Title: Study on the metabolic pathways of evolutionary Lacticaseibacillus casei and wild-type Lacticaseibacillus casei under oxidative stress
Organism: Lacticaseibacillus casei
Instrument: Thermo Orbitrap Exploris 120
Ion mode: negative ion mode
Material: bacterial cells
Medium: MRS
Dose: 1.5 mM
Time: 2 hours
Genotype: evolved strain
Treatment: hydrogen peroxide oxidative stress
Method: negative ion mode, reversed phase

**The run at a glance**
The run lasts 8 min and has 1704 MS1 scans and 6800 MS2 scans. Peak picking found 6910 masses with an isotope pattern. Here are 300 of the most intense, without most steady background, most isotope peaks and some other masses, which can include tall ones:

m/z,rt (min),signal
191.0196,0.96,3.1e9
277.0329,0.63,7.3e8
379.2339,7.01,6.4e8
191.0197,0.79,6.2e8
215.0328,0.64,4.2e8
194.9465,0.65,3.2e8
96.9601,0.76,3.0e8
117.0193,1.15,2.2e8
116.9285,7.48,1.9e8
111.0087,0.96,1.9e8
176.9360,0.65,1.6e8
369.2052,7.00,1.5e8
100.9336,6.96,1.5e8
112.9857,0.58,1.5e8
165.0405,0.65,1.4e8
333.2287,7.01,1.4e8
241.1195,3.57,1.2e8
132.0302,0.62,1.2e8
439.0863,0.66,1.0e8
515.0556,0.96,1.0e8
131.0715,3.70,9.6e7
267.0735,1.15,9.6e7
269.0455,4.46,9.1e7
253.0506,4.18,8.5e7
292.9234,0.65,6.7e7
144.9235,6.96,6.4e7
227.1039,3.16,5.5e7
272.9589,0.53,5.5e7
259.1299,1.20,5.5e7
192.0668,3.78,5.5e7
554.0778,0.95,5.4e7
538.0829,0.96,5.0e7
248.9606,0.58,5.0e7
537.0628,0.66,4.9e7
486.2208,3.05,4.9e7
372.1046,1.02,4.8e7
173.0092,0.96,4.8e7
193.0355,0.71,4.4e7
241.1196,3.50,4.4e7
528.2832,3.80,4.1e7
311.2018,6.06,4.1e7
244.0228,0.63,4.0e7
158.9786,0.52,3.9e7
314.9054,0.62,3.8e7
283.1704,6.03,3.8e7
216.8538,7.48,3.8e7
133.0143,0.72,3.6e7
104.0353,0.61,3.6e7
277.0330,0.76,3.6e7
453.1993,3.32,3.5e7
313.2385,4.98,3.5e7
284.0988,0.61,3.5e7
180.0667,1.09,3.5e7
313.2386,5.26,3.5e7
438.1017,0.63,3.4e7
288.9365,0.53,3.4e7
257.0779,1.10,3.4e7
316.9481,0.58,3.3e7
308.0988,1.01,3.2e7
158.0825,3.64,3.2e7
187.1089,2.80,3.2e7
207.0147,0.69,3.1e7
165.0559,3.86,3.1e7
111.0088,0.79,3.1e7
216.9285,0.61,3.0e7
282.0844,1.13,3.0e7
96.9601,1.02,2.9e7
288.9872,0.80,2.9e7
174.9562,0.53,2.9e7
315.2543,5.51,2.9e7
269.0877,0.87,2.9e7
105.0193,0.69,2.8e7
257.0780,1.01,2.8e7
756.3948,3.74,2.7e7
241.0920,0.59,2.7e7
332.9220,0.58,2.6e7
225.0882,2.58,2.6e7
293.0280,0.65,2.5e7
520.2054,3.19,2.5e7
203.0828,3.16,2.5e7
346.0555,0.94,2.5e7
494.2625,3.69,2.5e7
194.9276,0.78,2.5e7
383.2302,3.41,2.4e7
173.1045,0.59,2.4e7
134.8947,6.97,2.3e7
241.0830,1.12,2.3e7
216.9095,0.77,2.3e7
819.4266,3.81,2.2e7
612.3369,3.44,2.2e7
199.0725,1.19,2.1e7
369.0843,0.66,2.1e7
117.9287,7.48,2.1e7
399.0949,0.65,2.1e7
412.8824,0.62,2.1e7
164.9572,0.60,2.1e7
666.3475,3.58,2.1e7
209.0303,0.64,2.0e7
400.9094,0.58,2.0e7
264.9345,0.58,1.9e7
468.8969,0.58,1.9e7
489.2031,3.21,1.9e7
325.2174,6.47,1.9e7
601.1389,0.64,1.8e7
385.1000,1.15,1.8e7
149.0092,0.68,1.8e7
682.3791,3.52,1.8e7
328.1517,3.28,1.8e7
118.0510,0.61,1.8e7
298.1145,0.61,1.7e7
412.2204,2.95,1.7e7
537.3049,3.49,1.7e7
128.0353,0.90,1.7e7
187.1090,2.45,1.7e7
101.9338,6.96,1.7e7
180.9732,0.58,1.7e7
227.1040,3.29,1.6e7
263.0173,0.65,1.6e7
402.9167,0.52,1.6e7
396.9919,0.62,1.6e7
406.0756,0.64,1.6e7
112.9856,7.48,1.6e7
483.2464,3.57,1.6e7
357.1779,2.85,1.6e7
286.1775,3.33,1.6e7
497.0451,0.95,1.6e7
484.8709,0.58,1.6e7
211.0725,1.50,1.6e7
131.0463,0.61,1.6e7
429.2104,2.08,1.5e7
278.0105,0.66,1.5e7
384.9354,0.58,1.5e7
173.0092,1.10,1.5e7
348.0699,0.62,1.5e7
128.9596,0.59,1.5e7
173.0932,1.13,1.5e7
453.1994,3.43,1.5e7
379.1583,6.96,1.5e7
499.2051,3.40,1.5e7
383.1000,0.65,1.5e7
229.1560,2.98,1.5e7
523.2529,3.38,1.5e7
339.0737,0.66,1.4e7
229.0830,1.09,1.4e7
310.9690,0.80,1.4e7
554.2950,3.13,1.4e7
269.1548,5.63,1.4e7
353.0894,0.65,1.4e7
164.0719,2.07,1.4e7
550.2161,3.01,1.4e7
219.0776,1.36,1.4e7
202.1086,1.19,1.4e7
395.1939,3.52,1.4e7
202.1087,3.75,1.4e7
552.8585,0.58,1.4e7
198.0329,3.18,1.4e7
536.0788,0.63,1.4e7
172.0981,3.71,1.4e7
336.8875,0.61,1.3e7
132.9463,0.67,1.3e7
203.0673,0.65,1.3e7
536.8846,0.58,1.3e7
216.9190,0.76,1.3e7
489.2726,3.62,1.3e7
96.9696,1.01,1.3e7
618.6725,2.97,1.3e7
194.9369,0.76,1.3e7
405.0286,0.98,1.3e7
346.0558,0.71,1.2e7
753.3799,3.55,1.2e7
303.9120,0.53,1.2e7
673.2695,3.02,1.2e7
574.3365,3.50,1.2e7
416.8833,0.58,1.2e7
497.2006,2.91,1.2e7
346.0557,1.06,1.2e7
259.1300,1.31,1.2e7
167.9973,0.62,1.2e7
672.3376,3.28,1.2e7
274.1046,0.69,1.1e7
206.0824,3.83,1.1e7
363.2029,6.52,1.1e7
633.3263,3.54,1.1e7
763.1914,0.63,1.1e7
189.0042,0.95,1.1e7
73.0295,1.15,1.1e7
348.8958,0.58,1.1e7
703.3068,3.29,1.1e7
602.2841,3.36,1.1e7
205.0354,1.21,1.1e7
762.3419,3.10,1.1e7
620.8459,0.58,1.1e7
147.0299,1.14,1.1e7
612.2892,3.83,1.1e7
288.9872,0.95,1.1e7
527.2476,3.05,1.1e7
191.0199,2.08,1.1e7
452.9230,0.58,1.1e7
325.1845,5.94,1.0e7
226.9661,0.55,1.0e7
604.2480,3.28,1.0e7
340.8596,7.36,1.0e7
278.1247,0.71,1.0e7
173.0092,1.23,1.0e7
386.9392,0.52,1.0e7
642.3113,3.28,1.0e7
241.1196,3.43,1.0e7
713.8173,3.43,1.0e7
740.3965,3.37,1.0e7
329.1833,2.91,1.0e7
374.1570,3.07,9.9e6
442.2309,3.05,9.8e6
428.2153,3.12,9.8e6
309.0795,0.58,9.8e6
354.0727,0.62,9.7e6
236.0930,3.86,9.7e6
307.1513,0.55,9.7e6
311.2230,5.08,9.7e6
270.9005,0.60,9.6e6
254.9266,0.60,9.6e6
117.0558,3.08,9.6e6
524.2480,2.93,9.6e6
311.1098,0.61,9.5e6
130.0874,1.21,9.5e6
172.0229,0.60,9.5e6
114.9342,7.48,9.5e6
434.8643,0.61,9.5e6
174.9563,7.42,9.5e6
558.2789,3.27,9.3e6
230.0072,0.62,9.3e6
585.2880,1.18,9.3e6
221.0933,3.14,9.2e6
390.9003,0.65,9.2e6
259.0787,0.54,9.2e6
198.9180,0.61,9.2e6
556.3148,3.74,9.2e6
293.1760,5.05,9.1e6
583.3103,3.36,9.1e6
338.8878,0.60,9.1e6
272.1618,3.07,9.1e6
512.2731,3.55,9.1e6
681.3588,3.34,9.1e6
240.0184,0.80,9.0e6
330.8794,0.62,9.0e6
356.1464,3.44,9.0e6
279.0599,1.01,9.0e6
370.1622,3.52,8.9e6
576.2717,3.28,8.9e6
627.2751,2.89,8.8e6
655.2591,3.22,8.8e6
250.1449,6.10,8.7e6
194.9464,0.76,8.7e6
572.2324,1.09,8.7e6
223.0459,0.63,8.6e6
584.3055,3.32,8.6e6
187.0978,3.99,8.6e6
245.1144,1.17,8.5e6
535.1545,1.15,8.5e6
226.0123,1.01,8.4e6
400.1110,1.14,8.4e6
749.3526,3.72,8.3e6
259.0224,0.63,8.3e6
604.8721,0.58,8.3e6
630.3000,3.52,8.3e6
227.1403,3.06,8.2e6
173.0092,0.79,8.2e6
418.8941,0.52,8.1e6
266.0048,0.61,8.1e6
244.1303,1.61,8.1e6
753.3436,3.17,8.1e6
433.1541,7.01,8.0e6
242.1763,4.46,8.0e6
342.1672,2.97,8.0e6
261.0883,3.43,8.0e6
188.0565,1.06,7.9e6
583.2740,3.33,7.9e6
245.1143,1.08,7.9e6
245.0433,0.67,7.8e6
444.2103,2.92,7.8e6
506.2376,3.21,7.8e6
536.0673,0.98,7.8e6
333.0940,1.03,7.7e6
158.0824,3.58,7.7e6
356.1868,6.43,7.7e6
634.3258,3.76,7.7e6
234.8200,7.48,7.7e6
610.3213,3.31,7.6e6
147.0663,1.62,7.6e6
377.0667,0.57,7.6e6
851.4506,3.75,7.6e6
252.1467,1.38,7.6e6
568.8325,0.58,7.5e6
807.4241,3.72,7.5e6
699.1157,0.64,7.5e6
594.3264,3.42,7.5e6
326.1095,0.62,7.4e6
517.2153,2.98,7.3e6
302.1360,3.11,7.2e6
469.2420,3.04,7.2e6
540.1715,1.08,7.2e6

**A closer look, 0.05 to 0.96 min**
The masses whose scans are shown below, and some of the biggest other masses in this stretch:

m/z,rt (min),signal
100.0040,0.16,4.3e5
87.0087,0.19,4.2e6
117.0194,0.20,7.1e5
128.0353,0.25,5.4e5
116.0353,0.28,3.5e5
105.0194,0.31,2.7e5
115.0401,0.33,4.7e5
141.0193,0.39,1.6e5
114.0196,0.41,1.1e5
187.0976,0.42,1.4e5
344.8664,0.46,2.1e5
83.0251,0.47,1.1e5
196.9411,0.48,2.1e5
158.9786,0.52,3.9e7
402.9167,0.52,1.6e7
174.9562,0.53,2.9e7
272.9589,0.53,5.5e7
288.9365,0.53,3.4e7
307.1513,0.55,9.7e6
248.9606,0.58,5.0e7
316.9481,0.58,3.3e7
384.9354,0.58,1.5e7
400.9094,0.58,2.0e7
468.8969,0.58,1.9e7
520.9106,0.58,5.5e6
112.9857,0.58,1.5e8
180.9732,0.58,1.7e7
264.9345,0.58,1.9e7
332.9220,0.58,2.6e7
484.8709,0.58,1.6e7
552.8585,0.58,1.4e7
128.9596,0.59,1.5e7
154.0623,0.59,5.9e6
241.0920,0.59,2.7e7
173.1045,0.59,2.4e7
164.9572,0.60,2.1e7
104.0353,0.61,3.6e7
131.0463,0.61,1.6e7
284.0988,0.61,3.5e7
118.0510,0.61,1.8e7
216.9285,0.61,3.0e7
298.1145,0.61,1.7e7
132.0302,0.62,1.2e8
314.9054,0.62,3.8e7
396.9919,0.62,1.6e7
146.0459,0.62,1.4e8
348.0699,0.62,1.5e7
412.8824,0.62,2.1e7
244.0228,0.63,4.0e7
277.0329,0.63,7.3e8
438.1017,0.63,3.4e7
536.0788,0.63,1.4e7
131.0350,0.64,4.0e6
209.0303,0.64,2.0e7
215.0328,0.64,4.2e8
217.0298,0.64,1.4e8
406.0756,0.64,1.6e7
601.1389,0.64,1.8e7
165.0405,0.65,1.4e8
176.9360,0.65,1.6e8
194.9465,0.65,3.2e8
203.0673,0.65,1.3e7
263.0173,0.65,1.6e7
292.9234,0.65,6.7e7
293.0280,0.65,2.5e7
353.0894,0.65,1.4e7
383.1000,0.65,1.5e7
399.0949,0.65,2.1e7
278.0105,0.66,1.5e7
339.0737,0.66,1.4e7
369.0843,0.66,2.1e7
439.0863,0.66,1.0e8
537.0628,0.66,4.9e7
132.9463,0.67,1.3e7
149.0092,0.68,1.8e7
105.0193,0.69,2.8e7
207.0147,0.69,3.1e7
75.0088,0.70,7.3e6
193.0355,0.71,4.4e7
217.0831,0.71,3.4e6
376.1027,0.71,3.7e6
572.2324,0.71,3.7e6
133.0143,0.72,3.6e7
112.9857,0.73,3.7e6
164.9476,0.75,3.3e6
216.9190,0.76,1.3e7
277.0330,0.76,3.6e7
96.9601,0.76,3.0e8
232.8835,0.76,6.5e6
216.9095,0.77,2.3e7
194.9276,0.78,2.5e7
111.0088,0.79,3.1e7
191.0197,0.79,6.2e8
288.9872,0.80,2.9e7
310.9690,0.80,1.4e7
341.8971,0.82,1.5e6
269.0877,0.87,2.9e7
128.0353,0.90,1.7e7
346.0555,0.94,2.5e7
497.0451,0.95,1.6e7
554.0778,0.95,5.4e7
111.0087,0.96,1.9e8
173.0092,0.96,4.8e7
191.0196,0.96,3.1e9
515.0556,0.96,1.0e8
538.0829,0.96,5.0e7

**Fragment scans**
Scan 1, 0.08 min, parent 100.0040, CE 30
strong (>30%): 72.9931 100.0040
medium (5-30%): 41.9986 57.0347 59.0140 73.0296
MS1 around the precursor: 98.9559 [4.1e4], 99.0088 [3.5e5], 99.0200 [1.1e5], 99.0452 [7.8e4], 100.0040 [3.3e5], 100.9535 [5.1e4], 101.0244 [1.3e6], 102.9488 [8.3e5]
C3H2NO3-; most likely C3H3NO3 as [M-H]-. No structure assigned.
Chance of each structure for C3H3NO3 [M-H]-:
2-cyano-2-hydroxyacetic acid, N#CC(O)C(=O)O (in silico): 15%
[C-]#[N+]C(O)C(=O)O (in silico): 5%
none of these: 80%
Peaks:
41.9986 CNO- (C2H2O2 lost)
72.9931 C2HO3- (HCN lost)
100.0040 C3H2NO3- precursor

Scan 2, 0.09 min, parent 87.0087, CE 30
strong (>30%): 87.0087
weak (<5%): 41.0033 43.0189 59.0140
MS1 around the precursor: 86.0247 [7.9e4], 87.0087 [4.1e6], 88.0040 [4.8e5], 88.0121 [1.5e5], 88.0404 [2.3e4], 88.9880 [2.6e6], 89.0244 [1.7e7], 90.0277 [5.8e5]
The ion is C3H3O3-.
Peaks:
41.0033 C2HO- (CH2O2 lost)
43.0189 C2H3O- (CO2 lost)
59.0140 C2H3O2- (CO lost)
87.0087 C3H3O3- precursor

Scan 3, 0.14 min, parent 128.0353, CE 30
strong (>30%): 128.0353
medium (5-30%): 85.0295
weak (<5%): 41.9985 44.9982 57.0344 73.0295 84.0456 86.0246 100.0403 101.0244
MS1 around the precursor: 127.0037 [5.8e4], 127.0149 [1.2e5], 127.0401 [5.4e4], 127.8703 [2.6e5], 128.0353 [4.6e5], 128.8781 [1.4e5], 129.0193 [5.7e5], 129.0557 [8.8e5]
The ion is C5H6NO3-.
Peaks:
41.9985 CNO- (C4H6O2 lost)
44.9982 CHO2- (C4H5NO lost)
57.0344 C3H5O- (C2HNO2 lost)
73.0295 C3H5O2- (C2HNO lost)
84.0456 C4H6NO- (CO2 lost)
85.0295 C4H5O2- (HNCO lost)
86.0246 C3H4NO2- (C2H2O lost)
100.0403 C4H6NO2- (CO lost)
101.0244 C4H5O3- (HCN lost)
128.0353 C5H6NO3- precursor

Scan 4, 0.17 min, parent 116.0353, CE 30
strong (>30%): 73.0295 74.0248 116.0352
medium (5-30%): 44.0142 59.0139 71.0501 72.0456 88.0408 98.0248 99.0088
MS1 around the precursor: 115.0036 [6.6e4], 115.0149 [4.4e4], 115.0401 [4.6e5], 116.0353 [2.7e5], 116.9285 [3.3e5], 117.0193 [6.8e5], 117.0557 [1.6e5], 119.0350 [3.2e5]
C4H6NO3-; most likely C4H7NO3 as [M-H]-. No structure assigned.
Chance of each structure for C4H7NO3 [M-H]-:
Succinamic acid, NC(=O)CCC(=O)O: 10%
none of these: 90%
Peaks:
44.0142 CH2NO- (C3H4O2 lost)
59.0139 C2H3O2- (C2H3NO lost)
72.0456 C3H6NO- (CO2 lost)
73.0295 C3H5O2- (HNCO lost)
74.0248 C2H4NO2- (C2H2O lost)
88.0408 C3H6NO2- (CO lost)
98.0248 C4H4NO2- (H2O lost)
99.0088 C4H3O3- (NH3 lost)
116.0352 C4H6NO3- precursor

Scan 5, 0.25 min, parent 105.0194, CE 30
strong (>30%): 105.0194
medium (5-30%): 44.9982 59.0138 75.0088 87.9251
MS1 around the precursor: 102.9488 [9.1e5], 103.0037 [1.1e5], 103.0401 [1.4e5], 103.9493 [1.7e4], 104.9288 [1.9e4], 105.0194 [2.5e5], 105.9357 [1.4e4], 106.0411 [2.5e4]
The ion is C3H5O4-.
Peaks:
44.9982 CHO2- (C2H4O2 lost)
59.0138 C2H3O2- (CH2O2 lost)
75.0088 C2H3O3- (CH2O lost)
105.0194 C3H5O4- precursor

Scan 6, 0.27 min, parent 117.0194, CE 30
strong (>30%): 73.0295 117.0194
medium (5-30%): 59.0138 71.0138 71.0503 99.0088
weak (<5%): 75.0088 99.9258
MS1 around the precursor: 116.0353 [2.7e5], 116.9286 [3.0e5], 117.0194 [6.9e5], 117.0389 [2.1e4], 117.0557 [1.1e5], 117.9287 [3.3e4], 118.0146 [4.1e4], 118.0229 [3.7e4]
The ion is C4H5O4-.
Peaks:
59.0138 C2H3O2- (C2H2O2 lost)
71.0138 C3H3O2- (CH2O2 lost)
73.0295 C3H5O2- (CO2 lost)
99.0088 C4H3O3- (H2O lost)
117.0194 C4H5O4- precursor

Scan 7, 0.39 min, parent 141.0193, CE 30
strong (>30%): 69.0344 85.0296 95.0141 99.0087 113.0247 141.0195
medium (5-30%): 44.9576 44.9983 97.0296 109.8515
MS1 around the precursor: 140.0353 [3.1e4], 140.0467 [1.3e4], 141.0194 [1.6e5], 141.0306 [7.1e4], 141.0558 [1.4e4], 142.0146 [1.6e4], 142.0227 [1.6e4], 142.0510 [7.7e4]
The ion is C6H5O4-.
Peaks:
44.9983 CHO2- (C5H4O2 lost)
69.0344 C4H5O- (C2O3 lost)
85.0296 C4H5O2- (C2O2 lost)
95.0141 C5H3O2- (CH2O2 lost)
97.0296 C5H5O2- (CO2 lost)
99.0087 C4H3O3- (C2H2O lost)
113.0247 C5H5O3- (CO lost)
141.0195 C6H5O4- precursor

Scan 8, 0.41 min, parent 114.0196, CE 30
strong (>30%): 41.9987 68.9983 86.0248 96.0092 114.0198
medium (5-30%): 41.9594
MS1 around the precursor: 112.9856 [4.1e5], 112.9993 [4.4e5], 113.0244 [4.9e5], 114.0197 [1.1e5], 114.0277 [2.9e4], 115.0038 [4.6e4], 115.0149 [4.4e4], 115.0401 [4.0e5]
C4H4NO3-; most likely C4H5NO3 as [M-H]-. No structure assigned.
Chance of each structure for C4H5NO3 [M-H]-:
N-Hydroxysuccinimide, O=C1CCC(=O)N1O: 35%
2,4-dihydroxy-1,2-dihydropyrrol-5-one, O=C1NC(O)C=C1O: 4%
Maleamic acid, NC(=O)C=CC(=O)O: 4%
none of these: 57%
Peaks:
41.9987 CNO- (C3H4O2 lost)
68.9983 C3HO2- (CH3NO lost)
86.0248 C3H4NO2- (CO lost)
96.0092 C4H2NO2- (H2O lost)
114.0198 C4H4NO3- precursor

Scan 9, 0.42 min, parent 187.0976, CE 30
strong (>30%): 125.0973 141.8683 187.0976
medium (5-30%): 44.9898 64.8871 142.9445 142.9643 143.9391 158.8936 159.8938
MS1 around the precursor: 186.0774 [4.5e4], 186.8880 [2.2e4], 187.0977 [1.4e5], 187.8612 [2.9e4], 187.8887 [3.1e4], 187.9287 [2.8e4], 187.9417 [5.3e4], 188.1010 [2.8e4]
Tentatively Azelaic acid, O=C(O)CCCCCCCC(=O)O (C9H16O4, [M-H]-).

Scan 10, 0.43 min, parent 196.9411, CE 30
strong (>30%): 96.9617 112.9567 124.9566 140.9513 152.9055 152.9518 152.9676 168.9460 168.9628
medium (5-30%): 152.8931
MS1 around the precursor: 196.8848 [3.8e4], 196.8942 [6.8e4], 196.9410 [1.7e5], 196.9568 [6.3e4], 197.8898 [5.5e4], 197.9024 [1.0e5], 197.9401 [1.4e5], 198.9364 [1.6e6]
Likely inorganic or metal-containing ion. The spectrum may be mixed.

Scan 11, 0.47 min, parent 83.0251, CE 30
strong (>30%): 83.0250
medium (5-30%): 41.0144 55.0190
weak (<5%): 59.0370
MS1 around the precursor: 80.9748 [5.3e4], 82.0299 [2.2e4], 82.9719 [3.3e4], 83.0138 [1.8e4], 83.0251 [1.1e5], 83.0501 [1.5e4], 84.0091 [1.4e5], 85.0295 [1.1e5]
C3H3N2O-; most likely C3H4N2O as [M-H]-. No structure assigned.
Chance of each structure for C3H4N2O [M-H]-:
1,3-Dihydroimidazol-2-one, O=c1[nH]cc[nH]1: 32%
none of these: 68%

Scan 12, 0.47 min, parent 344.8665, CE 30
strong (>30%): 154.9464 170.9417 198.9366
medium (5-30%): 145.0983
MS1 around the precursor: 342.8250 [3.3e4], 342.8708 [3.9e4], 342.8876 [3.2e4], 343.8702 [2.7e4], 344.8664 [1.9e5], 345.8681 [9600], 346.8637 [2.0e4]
Likely inorganic or metal-containing ion.

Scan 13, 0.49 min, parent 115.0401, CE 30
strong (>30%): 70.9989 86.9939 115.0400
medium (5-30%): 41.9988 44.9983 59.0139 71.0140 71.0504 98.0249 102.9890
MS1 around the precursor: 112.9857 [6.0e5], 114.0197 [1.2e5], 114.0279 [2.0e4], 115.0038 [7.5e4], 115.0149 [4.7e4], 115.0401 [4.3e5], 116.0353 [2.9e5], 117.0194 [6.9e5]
C5H7O3-; most likely C5H8O3 as [M-H]-. No structure assigned.

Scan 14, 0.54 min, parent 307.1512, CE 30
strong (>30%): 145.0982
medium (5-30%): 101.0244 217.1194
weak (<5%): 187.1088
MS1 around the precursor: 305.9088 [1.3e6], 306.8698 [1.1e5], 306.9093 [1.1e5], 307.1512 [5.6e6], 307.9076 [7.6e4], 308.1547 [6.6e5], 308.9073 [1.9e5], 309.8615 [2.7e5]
The ion is C12H23N2O7-. Likely class: Carboxylic acids and derivatives.
Peaks:
101.0244 C4H5O3-
145.0982 C6H13N2O2-
217.1194 C9H17N2O4- (C3H6O3 lost)

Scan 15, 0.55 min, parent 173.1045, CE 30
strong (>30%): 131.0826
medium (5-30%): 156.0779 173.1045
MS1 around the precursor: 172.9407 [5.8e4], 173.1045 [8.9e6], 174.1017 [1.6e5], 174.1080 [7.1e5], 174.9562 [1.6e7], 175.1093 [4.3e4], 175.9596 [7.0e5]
Best structure, with high confidence: Arginine, NC(N)=NCCCC(N)C(=O)O (C6H14N4O2, [M-H]-).
Chance of each structure for C6H14N4O2 [M-H]-:
Arginine, NC(N)=NCCCC(N)C(=O)O: 92%
none of these: 8%
Peaks:
131.0826 C5H11N2O2- (CH2N2 lost)
156.0779 C6H10N3O2- (NH3 lost)
173.1045 C6H13N4O2- precursor

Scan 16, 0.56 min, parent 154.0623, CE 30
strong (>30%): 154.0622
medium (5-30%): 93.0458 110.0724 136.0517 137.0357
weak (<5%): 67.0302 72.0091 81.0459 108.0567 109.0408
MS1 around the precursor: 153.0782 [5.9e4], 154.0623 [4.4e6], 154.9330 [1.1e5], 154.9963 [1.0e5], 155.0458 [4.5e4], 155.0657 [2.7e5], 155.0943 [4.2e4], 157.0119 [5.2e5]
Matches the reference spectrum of histidine. Formula C6H9N3O2, ion [M-H]-, structure NC(Cc1cnc[nH]1)C(=O)O.
Peaks:
67.0302 C3H3N2- (C3H5NO2 lost)
72.0091 C2H2NO2- (C4H6N2 lost)
81.0459 C4H5N2- (C2H3NO2 lost)
93.0458 C5H5N2- (CH3NO2 lost)
108.0567 C5H6N3- (CH2O2 lost)
109.0408 C5H5N2O- (CH3NO lost)
110.0724 C5H8N3- (CO2 lost)
136.0517 C6H6N3O- (H2O lost)
137.0357 C6H5N2O2- (NH3 lost)
154.0622 C6H8N3O2- precursor

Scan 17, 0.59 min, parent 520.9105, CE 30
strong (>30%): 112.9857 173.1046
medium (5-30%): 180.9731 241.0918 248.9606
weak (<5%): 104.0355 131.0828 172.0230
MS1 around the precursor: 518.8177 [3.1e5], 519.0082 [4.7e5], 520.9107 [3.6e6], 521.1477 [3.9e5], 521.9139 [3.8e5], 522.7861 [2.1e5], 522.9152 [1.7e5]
Likely inorganic or metal-containing ion.

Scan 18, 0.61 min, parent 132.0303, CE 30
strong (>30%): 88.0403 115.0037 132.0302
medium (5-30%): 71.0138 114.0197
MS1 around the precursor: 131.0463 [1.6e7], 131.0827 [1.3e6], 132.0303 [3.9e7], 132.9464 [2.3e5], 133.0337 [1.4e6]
Best structure, with high confidence: Aspartic acid, NC(CC(=O)O)C(=O)O (C4H7NO4, [M-H]-).
Chance of each structure for C4H7NO4 [M-H]-:
Aspartic acid, NC(CC(=O)O)C(=O)O: 97%
none of these: 3%
Peaks:
71.0138 C3H3O2- (CH3NO2 lost)
88.0403 C3H6NO2- (CO2 lost)
114.0197 C4H4NO3- (H2O lost)
115.0037 C4H3O4- (NH3 lost)
132.0302 C4H6NO4- precursor

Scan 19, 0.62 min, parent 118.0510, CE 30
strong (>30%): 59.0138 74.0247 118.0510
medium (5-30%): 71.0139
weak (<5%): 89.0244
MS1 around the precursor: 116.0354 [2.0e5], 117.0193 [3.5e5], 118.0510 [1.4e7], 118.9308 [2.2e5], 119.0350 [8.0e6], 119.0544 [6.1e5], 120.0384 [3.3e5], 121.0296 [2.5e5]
The ion is C4H8NO3-.
Peaks:
59.0138 C2H3O2- (C2H5NO lost)
71.0139 C3H3O2- (CH5NO lost)
74.0247 C2H4NO2- (C2H4O lost)
118.0510 C4H8NO3- precursor

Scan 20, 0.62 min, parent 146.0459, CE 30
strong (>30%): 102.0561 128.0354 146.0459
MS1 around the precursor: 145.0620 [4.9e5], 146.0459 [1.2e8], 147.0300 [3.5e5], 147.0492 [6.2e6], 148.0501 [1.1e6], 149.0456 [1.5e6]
Best structure, with high confidence: glutamic acid, NC(CCC(=O)O)C(=O)O (C5H9NO4, [M-H]-). Likely class: Carboxylic acids and derivatives.
Chance of each structure for C5H9NO4 [M-H]-:
glutamic acid, NC(CCC(=O)O)C(=O)O: 96%
none of these: 4%
Peaks:
102.0561 C4H8NO2- (CO2 lost)
128.0354 C5H6NO3- (H2O lost)
146.0459 C5H8NO4- precursor

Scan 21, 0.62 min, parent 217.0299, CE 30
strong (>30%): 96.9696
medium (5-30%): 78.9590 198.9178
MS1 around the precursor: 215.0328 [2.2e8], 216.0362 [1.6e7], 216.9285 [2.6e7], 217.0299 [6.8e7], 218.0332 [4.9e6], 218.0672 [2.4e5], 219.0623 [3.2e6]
C5H12O7P-; most likely C5H13O7P as [M-H]-. No structure assigned. The selected precursor is its M+2 isotope peak.

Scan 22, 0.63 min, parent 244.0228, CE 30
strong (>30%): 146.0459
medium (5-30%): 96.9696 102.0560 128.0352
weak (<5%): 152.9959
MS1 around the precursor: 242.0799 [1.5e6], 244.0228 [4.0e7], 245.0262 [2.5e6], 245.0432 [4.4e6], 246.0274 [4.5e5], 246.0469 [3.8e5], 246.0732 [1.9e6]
Tentative composition C5H11NO8P-. Likely class: Carboxylic acids and derivatives.
Peaks:
96.9696 H2O4P-
102.0560 C4H8NO2-
128.0352 C5H6NO3-
146.0459 C5H8NO4- (H3PO4 lost)

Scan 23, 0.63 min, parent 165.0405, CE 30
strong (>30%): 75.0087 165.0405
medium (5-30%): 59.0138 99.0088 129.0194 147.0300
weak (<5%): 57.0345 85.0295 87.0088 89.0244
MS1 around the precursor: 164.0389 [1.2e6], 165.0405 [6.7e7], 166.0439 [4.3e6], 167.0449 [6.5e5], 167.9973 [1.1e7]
The ion is C5H9O6-.
Peaks:
57.0345 C3H5O-
59.0138 C2H3O2-
75.0087 C2H3O3- (C3H6O3 lost)
85.0295 C4H5O2- (CH4O4 lost)
87.0088 C3H3O3- (C2H6O3 lost)
89.0244 C3H5O3- (C2H4O3 lost)
99.0088 C4H3O3-
129.0194 C5H5O4- (2 H2O lost)
147.0300 C5H7O5- (H2O lost)
165.0405 C5H9O6- precursor

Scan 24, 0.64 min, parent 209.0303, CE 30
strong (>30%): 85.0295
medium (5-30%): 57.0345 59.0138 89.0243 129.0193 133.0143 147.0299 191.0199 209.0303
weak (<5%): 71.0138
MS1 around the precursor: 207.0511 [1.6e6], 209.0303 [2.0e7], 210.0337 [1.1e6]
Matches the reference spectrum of Mucic acid. Formula C6H10O8, ion [M-H]-, structure O=C(O)C(O)C(O)C(O)C(O)C(=O)O.
Peaks:
57.0345 C3H5O-
59.0138 C2H3O2- acetate or sugar cross-ring ion
71.0138 C3H3O2-
85.0295 C4H5O2-
89.0243 C3H5O3-
129.0193 C5H5O4- (CH4O4 lost)
133.0143 C4H5O5- (C2H4O3 lost)
147.0299 C5H7O5- (CH2O3 lost)
191.0199 C6H7O7- (H2O lost)
209.0303 C6H9O8- precursor

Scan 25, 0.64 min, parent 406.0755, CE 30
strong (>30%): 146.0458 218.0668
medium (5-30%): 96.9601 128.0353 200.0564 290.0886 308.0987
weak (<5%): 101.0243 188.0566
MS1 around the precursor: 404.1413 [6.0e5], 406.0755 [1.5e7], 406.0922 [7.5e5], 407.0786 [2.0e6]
Formula only (level 4): C11H22NO13P, [M-H]-.
Peaks:
101.0243 C4H5O3-
128.0353 C5H6NO3-
146.0458 C5H8NO4-
200.0564 C8H10NO5-
218.0668 C8H12NO6-
308.0987 C11H18NO9- (H3PO4 lost)

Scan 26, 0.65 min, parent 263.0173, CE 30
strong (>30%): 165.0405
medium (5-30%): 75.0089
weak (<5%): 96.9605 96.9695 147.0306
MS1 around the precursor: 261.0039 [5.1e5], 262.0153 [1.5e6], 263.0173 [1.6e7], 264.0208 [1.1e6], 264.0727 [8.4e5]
C5H12O10P- fits the precursor's mass; [M-H]- of C5H13O10P. Structure not assigned.
Peaks:
75.0089 C2H3O3-
165.0405 C5H9O6- (H3PO4 lost)

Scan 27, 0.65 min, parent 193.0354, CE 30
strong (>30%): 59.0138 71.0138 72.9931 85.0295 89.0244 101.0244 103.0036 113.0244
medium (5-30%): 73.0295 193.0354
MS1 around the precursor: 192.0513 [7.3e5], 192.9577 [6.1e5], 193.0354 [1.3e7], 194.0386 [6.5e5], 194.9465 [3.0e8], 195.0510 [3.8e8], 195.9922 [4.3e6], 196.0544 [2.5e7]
The ion is C6H9O7-.
Peaks:
59.0138 C2H3O2-
71.0138 C3H3O2-
72.9931 C2HO3-
73.0295 C3H5O2-
85.0295 C4H5O2-
89.0244 C3H5O3-
101.0244 C4H5O3- (C2H4O4 lost)
103.0036 C3H3O4- (C3H6O3 lost)
113.0244 C5H5O3- (CH4O4 lost)
193.0354 C6H9O7- precursor

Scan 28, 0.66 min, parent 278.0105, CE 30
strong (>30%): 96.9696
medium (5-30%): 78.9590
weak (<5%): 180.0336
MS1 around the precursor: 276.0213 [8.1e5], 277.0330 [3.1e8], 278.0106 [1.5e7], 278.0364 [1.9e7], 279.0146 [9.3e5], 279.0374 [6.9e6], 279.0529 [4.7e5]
C5H13NO8PS-; most likely C5H14NO8PS as [M-H]-. No structure assigned.
Chance of each structure for C5H14NO8PS [M-H]-:
CS(=O)(=O)NCC(O)C(O)COP(=O)(O)O (in silico): 8%
O=P(O)(O)OCC(O)CNCCS(=O)(=O)O (in silico): 6%
none of these: 86%
Peaks:
78.9590 O3P-
96.9696 H2O4P-

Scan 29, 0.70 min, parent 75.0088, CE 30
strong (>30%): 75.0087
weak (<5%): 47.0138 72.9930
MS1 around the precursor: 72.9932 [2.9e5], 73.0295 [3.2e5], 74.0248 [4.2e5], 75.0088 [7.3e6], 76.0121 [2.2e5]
The ion is C2H3O3-. May be an in-source fragment.

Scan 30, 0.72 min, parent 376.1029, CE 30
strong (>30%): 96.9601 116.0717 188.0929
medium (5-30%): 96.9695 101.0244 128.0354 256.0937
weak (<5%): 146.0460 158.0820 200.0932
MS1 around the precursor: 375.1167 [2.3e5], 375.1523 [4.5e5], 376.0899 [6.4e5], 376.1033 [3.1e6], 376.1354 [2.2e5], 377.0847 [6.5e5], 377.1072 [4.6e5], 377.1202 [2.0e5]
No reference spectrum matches. No formula scored well. Low-mass fragments fit 128.0354 C5H6NO3-, 116.0717 C5H10NO2-, 101.0244 C4H5O3-.

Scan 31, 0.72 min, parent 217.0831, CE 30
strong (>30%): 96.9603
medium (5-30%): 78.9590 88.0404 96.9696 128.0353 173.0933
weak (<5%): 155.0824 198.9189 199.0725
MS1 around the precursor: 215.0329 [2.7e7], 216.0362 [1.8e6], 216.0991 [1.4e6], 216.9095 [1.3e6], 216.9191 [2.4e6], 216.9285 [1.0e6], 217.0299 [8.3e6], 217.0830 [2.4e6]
The ion is C8H13N2O5-. Much of the strong signal is not assigned to this ion. The spectrum may be mixed.

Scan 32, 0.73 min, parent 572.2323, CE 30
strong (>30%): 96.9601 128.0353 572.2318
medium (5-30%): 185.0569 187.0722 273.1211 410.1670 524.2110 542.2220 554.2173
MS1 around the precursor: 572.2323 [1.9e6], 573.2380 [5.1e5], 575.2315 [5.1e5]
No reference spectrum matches. No formula scored well. Neutral losses: CH2O to 542.2220. Low-mass fragments fit 128.0353 C5H6NO3-.

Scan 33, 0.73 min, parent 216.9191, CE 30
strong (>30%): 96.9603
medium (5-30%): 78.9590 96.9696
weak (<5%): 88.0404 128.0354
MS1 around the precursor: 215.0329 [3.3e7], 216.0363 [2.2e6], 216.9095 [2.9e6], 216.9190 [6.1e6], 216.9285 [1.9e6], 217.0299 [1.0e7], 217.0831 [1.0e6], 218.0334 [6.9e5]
Likely inorganic or metal-containing ion. The spectrum may be mixed.

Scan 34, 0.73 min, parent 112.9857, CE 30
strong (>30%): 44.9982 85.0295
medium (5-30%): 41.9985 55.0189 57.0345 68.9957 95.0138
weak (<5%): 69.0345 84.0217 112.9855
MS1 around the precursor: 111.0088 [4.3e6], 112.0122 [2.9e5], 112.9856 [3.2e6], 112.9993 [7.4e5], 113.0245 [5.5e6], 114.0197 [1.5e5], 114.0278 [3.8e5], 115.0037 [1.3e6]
C2F3O2-; most likely C2HF3O2 as [M-H]-. No structure assigned. Much of the strong signal is not assigned to this ion. The spectrum may be mixed.

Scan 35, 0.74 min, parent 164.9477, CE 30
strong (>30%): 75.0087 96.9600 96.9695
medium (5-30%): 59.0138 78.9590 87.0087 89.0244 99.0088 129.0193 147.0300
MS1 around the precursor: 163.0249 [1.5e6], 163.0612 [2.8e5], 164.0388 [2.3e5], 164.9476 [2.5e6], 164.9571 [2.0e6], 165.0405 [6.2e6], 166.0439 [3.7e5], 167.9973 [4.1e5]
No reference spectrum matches. No formula scored well. The spectrum may be mixed.

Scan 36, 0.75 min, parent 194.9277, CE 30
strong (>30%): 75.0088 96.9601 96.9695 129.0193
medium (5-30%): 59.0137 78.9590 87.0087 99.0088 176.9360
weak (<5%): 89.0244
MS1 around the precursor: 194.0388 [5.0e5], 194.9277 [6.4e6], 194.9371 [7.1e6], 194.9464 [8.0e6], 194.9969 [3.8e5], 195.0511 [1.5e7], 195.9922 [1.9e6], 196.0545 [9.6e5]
Likely inorganic or metal-containing ion. This scan alone may not settle the call. The spectrum may be mixed.

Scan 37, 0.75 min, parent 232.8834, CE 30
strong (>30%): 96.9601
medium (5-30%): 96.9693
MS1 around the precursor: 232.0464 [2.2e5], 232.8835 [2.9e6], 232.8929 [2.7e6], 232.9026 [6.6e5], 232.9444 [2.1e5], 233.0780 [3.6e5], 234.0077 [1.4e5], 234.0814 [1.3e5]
Likely inorganic or metal-containing ion. The spectrum may be mixed.

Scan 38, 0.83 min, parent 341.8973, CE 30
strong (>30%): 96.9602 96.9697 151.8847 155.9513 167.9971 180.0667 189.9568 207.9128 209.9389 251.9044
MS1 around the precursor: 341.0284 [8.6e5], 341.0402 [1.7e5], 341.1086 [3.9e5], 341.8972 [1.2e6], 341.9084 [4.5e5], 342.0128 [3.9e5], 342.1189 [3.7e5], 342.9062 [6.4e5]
Likely inorganic or metal-containing ion. The spectrum may be mixed.

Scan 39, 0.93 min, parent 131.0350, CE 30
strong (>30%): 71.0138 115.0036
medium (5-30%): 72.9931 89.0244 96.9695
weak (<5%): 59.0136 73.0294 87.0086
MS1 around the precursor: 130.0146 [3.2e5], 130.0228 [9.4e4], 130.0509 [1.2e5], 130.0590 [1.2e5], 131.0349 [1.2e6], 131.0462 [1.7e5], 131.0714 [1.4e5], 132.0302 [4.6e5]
The ion is C5H7O4-.
Peaks:
71.0138 C3H3O2- (C2H4O2 lost)
72.9931 C2HO3- (C3H6O lost)
89.0244 C3H5O3- (C2H2O lost)
115.0036 C4H3O4- (CH4 lost)

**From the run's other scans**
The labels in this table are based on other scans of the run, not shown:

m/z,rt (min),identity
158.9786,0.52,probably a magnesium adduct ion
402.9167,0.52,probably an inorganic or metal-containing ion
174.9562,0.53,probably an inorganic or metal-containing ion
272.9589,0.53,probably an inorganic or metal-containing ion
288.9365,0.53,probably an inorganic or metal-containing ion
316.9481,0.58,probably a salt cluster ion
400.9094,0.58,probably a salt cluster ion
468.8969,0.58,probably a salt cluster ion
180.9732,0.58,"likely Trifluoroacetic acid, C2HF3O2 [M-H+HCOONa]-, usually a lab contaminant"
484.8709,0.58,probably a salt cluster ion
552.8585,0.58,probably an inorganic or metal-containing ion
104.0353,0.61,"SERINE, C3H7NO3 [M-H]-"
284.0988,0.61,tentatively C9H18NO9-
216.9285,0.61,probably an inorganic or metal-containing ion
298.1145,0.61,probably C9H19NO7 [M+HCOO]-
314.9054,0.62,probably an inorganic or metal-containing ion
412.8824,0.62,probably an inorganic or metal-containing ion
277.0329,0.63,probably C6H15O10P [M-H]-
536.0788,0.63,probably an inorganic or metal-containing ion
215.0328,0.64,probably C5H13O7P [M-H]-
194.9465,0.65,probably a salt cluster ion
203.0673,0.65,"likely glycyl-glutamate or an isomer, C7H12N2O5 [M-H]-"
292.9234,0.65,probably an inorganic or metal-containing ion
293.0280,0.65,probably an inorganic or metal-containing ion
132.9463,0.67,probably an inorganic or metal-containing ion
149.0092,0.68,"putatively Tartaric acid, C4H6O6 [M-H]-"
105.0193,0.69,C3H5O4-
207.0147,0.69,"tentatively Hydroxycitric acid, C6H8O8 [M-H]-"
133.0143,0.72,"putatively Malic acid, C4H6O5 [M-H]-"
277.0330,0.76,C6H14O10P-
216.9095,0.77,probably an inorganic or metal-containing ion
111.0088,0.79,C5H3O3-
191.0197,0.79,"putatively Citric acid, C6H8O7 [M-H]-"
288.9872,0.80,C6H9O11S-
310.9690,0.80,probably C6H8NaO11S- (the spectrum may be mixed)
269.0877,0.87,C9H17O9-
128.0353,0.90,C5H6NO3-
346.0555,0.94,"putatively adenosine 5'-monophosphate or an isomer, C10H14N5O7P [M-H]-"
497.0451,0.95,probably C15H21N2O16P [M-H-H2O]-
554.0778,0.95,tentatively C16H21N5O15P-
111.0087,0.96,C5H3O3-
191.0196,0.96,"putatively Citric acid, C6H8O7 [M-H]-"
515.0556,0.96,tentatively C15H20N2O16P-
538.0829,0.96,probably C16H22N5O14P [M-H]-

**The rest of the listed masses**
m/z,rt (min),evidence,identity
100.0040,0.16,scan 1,probably C3H3NO3 [M-H]-
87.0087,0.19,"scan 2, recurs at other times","C3H3O3- (perhaps background, or a peak's tail)"
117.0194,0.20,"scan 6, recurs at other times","C4H5O4- (perhaps background, or a peak's tail)"
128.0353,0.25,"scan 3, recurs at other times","C5H6NO3- (perhaps background, or a peak's tail)"
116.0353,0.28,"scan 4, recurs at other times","probably C4H7NO3 [M-H]- (perhaps background, or a peak's tail)"
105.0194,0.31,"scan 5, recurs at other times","C3H5O4- (perhaps background, or a peak's tail)"
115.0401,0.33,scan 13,probably C5H8O3 [M-H]-
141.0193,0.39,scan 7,C6H5O4-
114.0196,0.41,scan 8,probably C4H5NO3 [M-H]-
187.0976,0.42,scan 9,"tentatively Azelaic acid, C9H16O4 [M-H]-"
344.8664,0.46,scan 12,probably an inorganic or metal-containing ion
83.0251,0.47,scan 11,probably C3H4N2O [M-H]-
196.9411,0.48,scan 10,probably an inorganic or metal-containing ion
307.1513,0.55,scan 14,C12H23N2O7-
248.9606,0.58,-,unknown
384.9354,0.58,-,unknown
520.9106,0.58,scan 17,probably an inorganic or metal-containing ion
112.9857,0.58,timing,"probably [M-H]- of the molecule that gives 180.9732 (likely Trifluoroacetic acid), usually a lab contaminant"
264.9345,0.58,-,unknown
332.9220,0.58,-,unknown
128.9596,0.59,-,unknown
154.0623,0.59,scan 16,"putatively histidine, C6H9N3O2 [M-H]-"
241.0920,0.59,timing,probably [M-H+HCOONa]- of the molecule that gives 173.1045 (Arginine)
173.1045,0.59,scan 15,"Arginine, C6H14N4O2 [M-H]-"
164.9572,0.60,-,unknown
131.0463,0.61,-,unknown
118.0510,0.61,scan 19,C4H8NO3-
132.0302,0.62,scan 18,"Aspartic acid, C4H7NO4 [M-H]-"
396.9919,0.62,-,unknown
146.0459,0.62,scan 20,"glutamic acid, C5H9NO4 [M-H]-"
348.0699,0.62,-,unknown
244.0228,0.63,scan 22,tentatively C5H11NO8P-
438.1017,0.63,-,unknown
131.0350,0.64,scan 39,C5H7O4-
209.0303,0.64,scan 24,"putatively Mucic acid, C6H10O8 [M-H]-"
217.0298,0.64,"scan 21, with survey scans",probably an isotope peak of 215.0328
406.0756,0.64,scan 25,probably C11H22NO13P [M-H]-
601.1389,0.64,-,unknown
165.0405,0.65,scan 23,C5H9O6-
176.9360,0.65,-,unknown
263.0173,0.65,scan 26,probably C5H13O10P [M-H]-
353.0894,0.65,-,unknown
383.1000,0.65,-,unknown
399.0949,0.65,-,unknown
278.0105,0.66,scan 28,probably C5H14NO8PS [M-H]-
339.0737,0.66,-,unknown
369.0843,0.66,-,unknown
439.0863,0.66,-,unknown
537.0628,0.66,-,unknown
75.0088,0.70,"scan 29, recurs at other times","probably C2H3O3- (perhaps background, or a peak's tail)"
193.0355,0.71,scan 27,C6H9O7-
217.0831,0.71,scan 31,probably C8H13N2O5- (the spectrum may be mixed)
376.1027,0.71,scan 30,unknown
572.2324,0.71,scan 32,unknown
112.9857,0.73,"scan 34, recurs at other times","probably C2HF3O2 [M-H]- (the spectrum may be mixed) (perhaps background, or a peak's tail)"
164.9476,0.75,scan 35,unknown
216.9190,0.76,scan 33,probably an inorganic or metal-containing ion
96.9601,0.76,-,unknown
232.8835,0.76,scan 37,probably an inorganic or metal-containing ion
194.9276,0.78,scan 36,probably an inorganic or metal-containing ion
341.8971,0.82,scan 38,probably an inorganic or metal-containing ion
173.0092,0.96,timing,probably [M-H-H2O]- of the molecule that gives 191.0196 (putatively Citric acid)

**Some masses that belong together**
- At 0.58 min, 2 masses probably come from one molecule, likely Trifluoroacetic acid (C2HF3O2), usually a lab contaminant: 180.9732 [M-H+HCOONa]- and 112.9857 [M-H]-.
- At 0.59 min, 2 masses probably come from one molecule, Arginine (C6H14N4O2): 173.1045 [M-H]- and 241.0920 [M-H+HCOONa]-.
- At 0.96 min, 2 masses probably come from one molecule, putatively Citric acid (C6H8O7): 191.0196 [M-H]- and 173.0092 [M-H-H2O]-.